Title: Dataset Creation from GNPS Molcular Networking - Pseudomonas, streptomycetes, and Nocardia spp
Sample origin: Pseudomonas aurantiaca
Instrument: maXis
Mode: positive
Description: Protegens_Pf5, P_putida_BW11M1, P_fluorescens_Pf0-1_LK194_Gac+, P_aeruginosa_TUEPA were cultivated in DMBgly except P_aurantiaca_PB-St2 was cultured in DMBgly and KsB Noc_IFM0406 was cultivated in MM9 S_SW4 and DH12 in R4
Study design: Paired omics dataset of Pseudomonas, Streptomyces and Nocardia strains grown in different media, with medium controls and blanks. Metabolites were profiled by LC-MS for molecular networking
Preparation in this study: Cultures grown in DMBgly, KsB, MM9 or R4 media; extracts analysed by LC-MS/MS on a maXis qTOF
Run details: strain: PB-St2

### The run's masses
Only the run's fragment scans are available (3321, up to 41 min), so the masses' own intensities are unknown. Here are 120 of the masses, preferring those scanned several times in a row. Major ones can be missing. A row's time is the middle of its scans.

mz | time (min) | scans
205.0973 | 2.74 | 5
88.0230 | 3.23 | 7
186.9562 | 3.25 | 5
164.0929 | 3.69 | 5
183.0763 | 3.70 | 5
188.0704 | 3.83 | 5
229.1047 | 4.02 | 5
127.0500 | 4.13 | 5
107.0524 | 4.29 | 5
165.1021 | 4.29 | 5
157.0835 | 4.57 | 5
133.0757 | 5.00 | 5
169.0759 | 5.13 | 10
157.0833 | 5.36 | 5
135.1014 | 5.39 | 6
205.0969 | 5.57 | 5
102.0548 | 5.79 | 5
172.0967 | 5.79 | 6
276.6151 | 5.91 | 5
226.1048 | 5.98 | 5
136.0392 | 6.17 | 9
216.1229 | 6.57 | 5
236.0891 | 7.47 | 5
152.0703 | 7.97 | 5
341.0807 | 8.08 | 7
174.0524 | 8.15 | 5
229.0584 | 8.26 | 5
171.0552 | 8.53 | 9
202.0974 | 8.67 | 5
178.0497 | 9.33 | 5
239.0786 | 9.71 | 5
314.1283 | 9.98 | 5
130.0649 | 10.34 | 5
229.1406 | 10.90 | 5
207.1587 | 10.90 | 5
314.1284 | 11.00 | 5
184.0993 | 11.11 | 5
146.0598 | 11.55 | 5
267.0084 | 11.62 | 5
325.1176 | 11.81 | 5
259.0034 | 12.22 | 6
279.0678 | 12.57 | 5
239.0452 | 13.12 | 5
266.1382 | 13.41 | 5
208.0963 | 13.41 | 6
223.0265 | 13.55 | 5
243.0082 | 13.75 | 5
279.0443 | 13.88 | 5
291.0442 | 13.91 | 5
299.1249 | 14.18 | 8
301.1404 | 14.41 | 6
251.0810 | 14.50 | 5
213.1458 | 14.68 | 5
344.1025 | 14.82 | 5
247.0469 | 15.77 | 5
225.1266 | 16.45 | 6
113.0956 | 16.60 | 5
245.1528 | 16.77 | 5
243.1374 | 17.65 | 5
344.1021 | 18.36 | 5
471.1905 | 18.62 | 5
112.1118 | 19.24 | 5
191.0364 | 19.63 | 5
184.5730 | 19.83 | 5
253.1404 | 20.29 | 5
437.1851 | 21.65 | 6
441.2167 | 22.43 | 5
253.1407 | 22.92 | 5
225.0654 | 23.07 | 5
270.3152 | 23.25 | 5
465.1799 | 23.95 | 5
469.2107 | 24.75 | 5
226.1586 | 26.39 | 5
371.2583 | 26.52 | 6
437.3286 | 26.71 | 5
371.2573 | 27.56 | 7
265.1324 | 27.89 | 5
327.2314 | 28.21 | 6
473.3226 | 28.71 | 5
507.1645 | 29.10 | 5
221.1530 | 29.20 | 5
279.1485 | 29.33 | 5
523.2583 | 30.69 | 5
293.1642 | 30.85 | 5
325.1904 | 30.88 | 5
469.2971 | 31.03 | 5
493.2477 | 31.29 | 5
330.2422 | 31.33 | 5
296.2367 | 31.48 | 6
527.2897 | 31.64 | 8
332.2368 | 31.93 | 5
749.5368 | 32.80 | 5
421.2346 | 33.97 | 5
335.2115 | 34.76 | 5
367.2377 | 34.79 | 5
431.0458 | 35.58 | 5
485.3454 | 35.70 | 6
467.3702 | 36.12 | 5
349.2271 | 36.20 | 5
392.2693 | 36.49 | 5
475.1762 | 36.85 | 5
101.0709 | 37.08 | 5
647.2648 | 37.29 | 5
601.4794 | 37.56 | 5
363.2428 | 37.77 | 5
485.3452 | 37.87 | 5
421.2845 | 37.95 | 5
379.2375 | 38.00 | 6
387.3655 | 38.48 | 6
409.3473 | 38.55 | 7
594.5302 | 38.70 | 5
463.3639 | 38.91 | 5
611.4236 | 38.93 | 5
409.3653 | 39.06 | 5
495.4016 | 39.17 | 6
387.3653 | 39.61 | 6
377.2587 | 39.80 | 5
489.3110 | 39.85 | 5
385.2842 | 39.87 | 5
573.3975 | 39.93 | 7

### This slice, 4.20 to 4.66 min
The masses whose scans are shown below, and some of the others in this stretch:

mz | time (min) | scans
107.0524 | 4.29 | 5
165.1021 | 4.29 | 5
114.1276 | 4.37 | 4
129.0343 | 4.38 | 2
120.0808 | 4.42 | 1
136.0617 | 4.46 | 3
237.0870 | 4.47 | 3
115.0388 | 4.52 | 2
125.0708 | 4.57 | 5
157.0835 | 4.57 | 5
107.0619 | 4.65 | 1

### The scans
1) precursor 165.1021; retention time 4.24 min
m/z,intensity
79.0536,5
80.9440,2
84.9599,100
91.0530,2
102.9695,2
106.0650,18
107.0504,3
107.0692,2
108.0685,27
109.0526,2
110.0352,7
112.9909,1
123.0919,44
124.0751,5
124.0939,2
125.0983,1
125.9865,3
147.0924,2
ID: Likely formula C9H12N2O ([M+H]+, ion C9H13N2O+). Much of the strong signal is not assigned to this ion.

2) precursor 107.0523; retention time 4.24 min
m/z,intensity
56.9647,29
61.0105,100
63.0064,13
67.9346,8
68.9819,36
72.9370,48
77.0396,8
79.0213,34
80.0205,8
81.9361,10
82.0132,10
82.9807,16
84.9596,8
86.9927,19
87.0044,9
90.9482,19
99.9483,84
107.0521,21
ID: Likely formula C4H10OS ([M+H]+, ion C4H11OS+). Much of the strong signal is not assigned to this ion.

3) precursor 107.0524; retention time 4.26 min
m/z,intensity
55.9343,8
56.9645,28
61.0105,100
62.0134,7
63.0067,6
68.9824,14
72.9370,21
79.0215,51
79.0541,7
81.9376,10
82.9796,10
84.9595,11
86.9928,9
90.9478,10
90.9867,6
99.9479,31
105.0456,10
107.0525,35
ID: Likely formula C4H10OS ([M+H]+, ion C4H11OS+). (p = 0.85).
Peaks: 61.0105: C2H5S+ loss of C2H6O; 79.0215: C2H7OS+ loss of C2H4
Ranked candidates for C4H10OS [M+H]+: 16% Diethyl sulfoxide, CCS(=O)CC; 84% other

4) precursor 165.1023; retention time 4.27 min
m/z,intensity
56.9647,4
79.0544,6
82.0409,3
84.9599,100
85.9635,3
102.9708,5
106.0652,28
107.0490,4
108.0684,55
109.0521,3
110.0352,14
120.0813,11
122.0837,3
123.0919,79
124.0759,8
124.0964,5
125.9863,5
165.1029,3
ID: Likely formula C9H12N2O ([M+H]+, ion C9H13N2O+). (p = 0.98). Likely class: Benzene and substituted derivatives.
Peaks: 79.0544: C6H7+ loss of C3H6N2O; 106.0652: C7H8N+ loss of C2H5NO; 108.0684: C6H8N2+•; 120.0813: C8H10N+ loss of CH3NO; 123.0919: C7H11N2+ loss of C2H2O; 124.0759: C7H10NO+ loss of C2H3N; 165.1029: precursor
Ranked candidates for C9H12N2O [M+H]+: 6% N-(3-amino-4-methylphenyl)acetamide, CC(=O)Nc1ccc(C)c(N)c1; 6% N-(5-amino-2-methylphenyl)acetamide, CC(=O)Nc1cc(N)ccc1C; 88% other

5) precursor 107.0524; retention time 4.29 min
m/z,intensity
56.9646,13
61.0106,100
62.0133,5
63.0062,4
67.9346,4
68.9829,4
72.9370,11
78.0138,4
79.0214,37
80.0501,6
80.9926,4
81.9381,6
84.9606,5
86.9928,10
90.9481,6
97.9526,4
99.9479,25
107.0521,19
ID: Likely formula C4H10OS ([M+H]+, ion C4H11OS+). (p = 0.86).
Peaks: 61.0106: C2H5S+ loss of C2H6O; 79.0214: C2H7OS+ loss of C2H4; 107.0521: precursor
Ranked candidates for C4H10OS [M+H]+: 16% Diethyl sulfoxide, CCS(=O)CC; 84% other

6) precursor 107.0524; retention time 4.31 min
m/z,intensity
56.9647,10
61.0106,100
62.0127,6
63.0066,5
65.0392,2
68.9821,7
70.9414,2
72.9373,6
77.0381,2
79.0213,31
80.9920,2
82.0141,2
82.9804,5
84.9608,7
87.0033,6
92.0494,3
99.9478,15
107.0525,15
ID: Likely formula C4H10OS ([M+H]+, ion C4H11OS+). (p = 0.86).
Peaks: 61.0106: C2H5S+ loss of C2H6O; 79.0213: C2H7OS+ loss of C2H4; 107.0525: precursor
Ranked candidates for C4H10OS [M+H]+: 17% Diethyl sulfoxide, CCS(=O)CC; 83% other

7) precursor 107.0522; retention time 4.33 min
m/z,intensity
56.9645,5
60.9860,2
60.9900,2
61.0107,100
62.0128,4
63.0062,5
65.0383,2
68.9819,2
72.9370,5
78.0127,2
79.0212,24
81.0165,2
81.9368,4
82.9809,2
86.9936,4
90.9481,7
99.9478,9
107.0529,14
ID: Likely formula C4H10OS ([M+H]+, ion C4H11OS+). (p = 0.86).
Peaks: 61.0107: C2H5S+ loss of C2H6O; 79.0212: C2H7OS+ loss of C2H4; 107.0529: precursor
Ranked candidates for C4H10OS [M+H]+: 17% Diethyl sulfoxide, CCS(=O)CC; 83% other

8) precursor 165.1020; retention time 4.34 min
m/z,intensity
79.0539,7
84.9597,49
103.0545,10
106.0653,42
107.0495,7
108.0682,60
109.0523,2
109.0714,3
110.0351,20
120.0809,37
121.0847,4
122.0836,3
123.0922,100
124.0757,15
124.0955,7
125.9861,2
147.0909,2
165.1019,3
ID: Likely formula C9H12N2O ([M+H]+, ion C9H13N2O+). (p = 0.98). Likely class: Benzene and substituted derivatives.
Peaks: 79.0539: C6H7+ loss of C3H6N2O; 103.0545: C8H7+ loss of CH6N2O; 106.0653: C7H8N+ loss of C2H5NO; 107.0495: C7H7O+ loss of C2H6N2; 108.0682: C6H8N2+•; 120.0809: C8H10N+ loss of CH3NO; 123.0922: C7H11N2+ loss of C2H2O; 124.0757: C7H10NO+ loss of C2H3N; 165.1019: precursor
Ranked candidates for C9H12N2O [M+H]+: 6% N-(3-amino-4-methylphenyl)acetamide, CC(=O)Nc1ccc(C)c(N)c1; 6% N-(5-amino-2-methylphenyl)acetamide, CC(=O)Nc1cc(N)ccc1C; 88% other

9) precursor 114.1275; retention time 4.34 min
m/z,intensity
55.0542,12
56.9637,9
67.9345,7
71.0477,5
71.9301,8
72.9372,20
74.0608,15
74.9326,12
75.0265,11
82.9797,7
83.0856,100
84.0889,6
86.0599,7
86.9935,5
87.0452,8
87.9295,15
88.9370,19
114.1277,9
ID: Composition C7H16N+; not identified further. (p = 1.00).
Peaks: 55.0542: C4H7+ loss of C3H9N; 83.0856: C6H11+ loss of CH5N; 114.1277: precursor

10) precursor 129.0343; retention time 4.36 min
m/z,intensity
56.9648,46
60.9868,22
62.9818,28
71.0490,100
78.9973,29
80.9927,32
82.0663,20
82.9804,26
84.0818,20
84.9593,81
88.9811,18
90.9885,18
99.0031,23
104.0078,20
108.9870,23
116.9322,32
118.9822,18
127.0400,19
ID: Fragments with one fitting formula: 82.0663 C5H8N+. No formula scored well. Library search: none.

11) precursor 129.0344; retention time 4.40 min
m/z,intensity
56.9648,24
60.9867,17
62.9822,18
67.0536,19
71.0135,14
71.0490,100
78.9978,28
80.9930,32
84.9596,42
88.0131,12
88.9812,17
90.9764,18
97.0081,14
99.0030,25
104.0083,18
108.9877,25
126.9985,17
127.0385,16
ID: Tentative composition C4H10NaOS+. Another ion of the same compound would help confirm this. Much of the strong signal is not assigned to this ion.

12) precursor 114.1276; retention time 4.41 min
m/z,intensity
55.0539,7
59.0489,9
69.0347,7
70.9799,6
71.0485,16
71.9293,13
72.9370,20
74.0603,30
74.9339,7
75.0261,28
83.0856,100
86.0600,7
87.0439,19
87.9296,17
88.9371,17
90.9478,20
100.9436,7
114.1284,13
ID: Composition C7H16N+; not identified further. Much of the strong signal is not assigned to this ion.

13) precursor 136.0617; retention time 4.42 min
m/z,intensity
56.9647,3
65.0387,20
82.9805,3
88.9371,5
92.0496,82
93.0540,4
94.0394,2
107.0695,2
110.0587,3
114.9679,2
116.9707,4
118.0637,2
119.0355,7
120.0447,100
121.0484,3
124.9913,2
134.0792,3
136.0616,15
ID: Tentative composition C5H6N5+. Much of the strong signal is not assigned to this ion.

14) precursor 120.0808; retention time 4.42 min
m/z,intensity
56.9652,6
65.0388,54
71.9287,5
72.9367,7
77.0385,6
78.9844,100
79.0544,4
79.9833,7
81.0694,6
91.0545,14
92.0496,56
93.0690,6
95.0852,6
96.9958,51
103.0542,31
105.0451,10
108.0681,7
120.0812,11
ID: Composition C8H10N+; not identified further. This scan alone may not settle the call. (p = 0.98).
Peaks: 65.0388: C5H5+ loss of C3H5N; 77.0385: C6H5+ loss of C2H5N; 81.0694: C6H9+ loss of C2HN; 91.0545: C7H7+ loss of CH3N; 92.0496: C6H6N+ loss of C2H4; 93.0690: C7H9+ loss of HCN; 103.0542: C8H7+ loss of NH3; 120.0812: precursor

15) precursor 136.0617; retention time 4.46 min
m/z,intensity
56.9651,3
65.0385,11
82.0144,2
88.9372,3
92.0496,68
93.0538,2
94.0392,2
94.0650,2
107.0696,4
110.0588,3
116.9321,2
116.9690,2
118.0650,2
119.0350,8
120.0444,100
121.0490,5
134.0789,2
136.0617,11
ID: Tentative composition C5H6N5+.

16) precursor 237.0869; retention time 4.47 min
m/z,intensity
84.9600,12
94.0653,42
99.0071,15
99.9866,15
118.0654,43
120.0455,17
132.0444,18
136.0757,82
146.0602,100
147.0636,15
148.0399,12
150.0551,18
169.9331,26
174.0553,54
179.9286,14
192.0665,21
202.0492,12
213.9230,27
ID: Tentative: Formylkynurenine (C11H12N2O4, [M+H]+), NC(CC(=O)c1ccccc1NC=O)C(=O)O, or a close isomer.
Peaks: 94.0653: C6H8N+; 99.0071: C4H3O3+; 118.0654: C8H8N+; 120.0455: C7H6NO+; 132.0444: C8H6NO+; 136.0757: C8H10NO+; 146.0602: C9H8NO+ loss of C2H5NO3; 148.0399: C8H6NO2+ loss of C3H7NO2; 150.0551: C8H8NO2+ loss of C3H5NO2; 174.0553: C10H8NO2+ loss of CH5NO2; 192.0665: C10H10NO3+ loss of CH3NO; 202.0492: C11H8NO3+ loss of H2O + NH3

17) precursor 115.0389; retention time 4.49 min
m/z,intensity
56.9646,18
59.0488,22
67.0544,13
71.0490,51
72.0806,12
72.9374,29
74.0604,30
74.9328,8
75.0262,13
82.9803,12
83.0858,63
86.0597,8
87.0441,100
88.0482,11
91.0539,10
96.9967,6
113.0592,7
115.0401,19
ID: Likely formula C5H6O3 ([M+H]+, ion C5H7O3+).

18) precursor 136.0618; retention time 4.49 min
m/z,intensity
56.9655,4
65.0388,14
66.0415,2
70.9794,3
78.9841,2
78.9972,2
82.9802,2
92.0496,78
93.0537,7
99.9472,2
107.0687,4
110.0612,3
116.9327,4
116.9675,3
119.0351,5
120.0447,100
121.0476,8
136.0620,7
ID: Tentative composition C5H6N5+. Much of the strong signal is not assigned to this ion.

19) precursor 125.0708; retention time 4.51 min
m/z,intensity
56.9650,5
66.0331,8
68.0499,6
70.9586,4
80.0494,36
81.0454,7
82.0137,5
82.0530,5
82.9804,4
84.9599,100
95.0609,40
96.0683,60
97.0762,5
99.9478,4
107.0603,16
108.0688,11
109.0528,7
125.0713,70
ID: Likely formula C6H8N2O ([M+H]+, ion C6H9N2O+). (p = 0.85).
Peaks: 66.0331: C4H4N+ loss of C2H5NO; 68.0499: C4H6N+ loss of C2H3NO; 80.0494: C5H6N+ loss of CH3NO; 81.0454: C4H5N2+ loss of C2H4O; 95.0609: C5H7N2+ loss of CH2O; 97.0762: C5H9N2+ loss of CO; 107.0603: C6H7N2+ loss of H2O; 108.0688: C6H8N2+•; 125.0713: precursor

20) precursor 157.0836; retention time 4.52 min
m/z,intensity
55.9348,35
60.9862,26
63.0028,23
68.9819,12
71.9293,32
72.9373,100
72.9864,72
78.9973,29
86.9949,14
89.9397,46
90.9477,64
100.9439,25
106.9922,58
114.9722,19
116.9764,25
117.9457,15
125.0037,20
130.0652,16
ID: Tentative composition C6H14NaO3+. This spectrum alone may not be enough to confirm it. Much of the strong signal is not assigned to this ion.

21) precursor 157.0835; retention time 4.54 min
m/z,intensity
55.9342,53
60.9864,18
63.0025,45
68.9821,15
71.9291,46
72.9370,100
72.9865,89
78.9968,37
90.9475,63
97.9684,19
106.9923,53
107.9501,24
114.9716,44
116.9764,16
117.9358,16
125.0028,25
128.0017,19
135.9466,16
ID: Tentative composition C6H14NaO3+. This spectrum alone may not be enough to confirm it. Much of the strong signal is not assigned to this ion.

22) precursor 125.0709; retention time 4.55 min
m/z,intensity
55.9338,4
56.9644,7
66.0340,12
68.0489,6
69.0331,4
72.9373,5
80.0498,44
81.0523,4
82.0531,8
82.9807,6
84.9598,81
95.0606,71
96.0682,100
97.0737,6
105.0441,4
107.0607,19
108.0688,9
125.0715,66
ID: Likely formula C6H8N2O ([M+H]+, ion C6H9N2O+). (p = 0.86).
Peaks: 66.0340: C4H4N+ loss of C2H5NO; 68.0489: C4H6N+ loss of C2H3NO; 69.0331: C4H5O+ loss of C2H4N2; 80.0498: C5H6N+ loss of CH3NO; 95.0606: C5H7N2+ loss of CH2O; 107.0607: C6H7N2+ loss of H2O; 125.0715: precursor

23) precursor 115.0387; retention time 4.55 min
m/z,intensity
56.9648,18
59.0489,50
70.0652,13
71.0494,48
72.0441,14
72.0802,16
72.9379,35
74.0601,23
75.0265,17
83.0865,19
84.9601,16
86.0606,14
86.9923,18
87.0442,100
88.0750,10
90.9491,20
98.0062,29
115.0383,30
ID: Neutral losses: CO to 87.0442, CO2 to 71.0494. Fragments with one fitting formula: 87.0442 C4H7O2+, 59.0489 C3H7O+. No formula scored well. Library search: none.

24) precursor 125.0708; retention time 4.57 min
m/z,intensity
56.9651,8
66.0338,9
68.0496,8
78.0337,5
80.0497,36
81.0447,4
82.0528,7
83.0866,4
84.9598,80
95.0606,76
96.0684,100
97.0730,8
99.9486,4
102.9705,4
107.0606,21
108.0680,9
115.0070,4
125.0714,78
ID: Likely formula C6H8N2O ([M+H]+, ion C6H9N2O+). (p = 0.86).
Peaks: 66.0338: C4H4N+ loss of C2H5NO; 68.0496: C4H6N+ loss of C2H3NO; 78.0337: C5H4N+ loss of CH5NO; 80.0497: C5H6N+ loss of CH3NO; 95.0606: C5H7N2+ loss of CH2O; 107.0606: C6H7N2+ loss of H2O; 125.0714: precursor

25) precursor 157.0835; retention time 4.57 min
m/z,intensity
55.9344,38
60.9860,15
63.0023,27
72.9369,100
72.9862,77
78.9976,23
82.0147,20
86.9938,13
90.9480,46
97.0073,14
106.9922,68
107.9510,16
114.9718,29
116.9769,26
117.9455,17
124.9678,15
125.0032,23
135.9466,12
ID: Tentative composition C6H14NaO3+. This spectrum alone may not be enough to confirm it. Much of the strong signal is not assigned to this ion.

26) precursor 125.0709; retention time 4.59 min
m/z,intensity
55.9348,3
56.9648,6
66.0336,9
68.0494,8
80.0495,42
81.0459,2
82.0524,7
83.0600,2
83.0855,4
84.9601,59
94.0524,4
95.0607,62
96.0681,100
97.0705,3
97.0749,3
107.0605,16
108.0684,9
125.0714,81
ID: Likely formula C6H8N2O ([M+H]+, ion C6H9N2O+). (p = 0.86).
Peaks: 66.0336: C4H4N+ loss of C2H5NO; 68.0494: C4H6N+ loss of C2H3NO; 80.0495: C5H6N+ loss of CH3NO; 95.0607: C5H7N2+ loss of CH2O; 107.0605: C6H7N2+ loss of H2O; 125.0714: precursor

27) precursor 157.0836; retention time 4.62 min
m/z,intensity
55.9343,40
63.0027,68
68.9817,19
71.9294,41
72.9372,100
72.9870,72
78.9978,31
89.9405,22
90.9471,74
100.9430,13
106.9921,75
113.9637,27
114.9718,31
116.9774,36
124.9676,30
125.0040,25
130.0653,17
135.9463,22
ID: Tentative composition C6H14NaO3+. This spectrum alone may not be enough to confirm it. Much of the strong signal is not assigned to this ion.

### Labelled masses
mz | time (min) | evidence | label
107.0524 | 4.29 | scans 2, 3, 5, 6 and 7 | probably C4H10OS [M+H]+ (the spectrum may be mixed)
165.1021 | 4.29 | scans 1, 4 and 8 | probably C9H12N2O [M+H]+ (the spectrum may be mixed)
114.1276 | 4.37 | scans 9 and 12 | C7H16N+
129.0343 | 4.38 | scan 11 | tentatively C4H10NaOS+ (the spectrum may be mixed)
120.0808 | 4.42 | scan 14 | probably C8H10N+
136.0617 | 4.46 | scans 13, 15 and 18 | tentatively C5H6N5+ (the spectrum may be mixed)
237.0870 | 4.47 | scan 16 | tentatively Formylkynurenine or an isomer, C11H12N2O4 [M+H]+
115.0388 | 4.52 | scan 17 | probably C5H6O3 [M+H]+
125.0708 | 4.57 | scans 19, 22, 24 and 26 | probably C6H8N2O [M+H]+
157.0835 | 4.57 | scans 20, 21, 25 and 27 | tentatively C6H14NaO3+ (the spectrum may be mixed)
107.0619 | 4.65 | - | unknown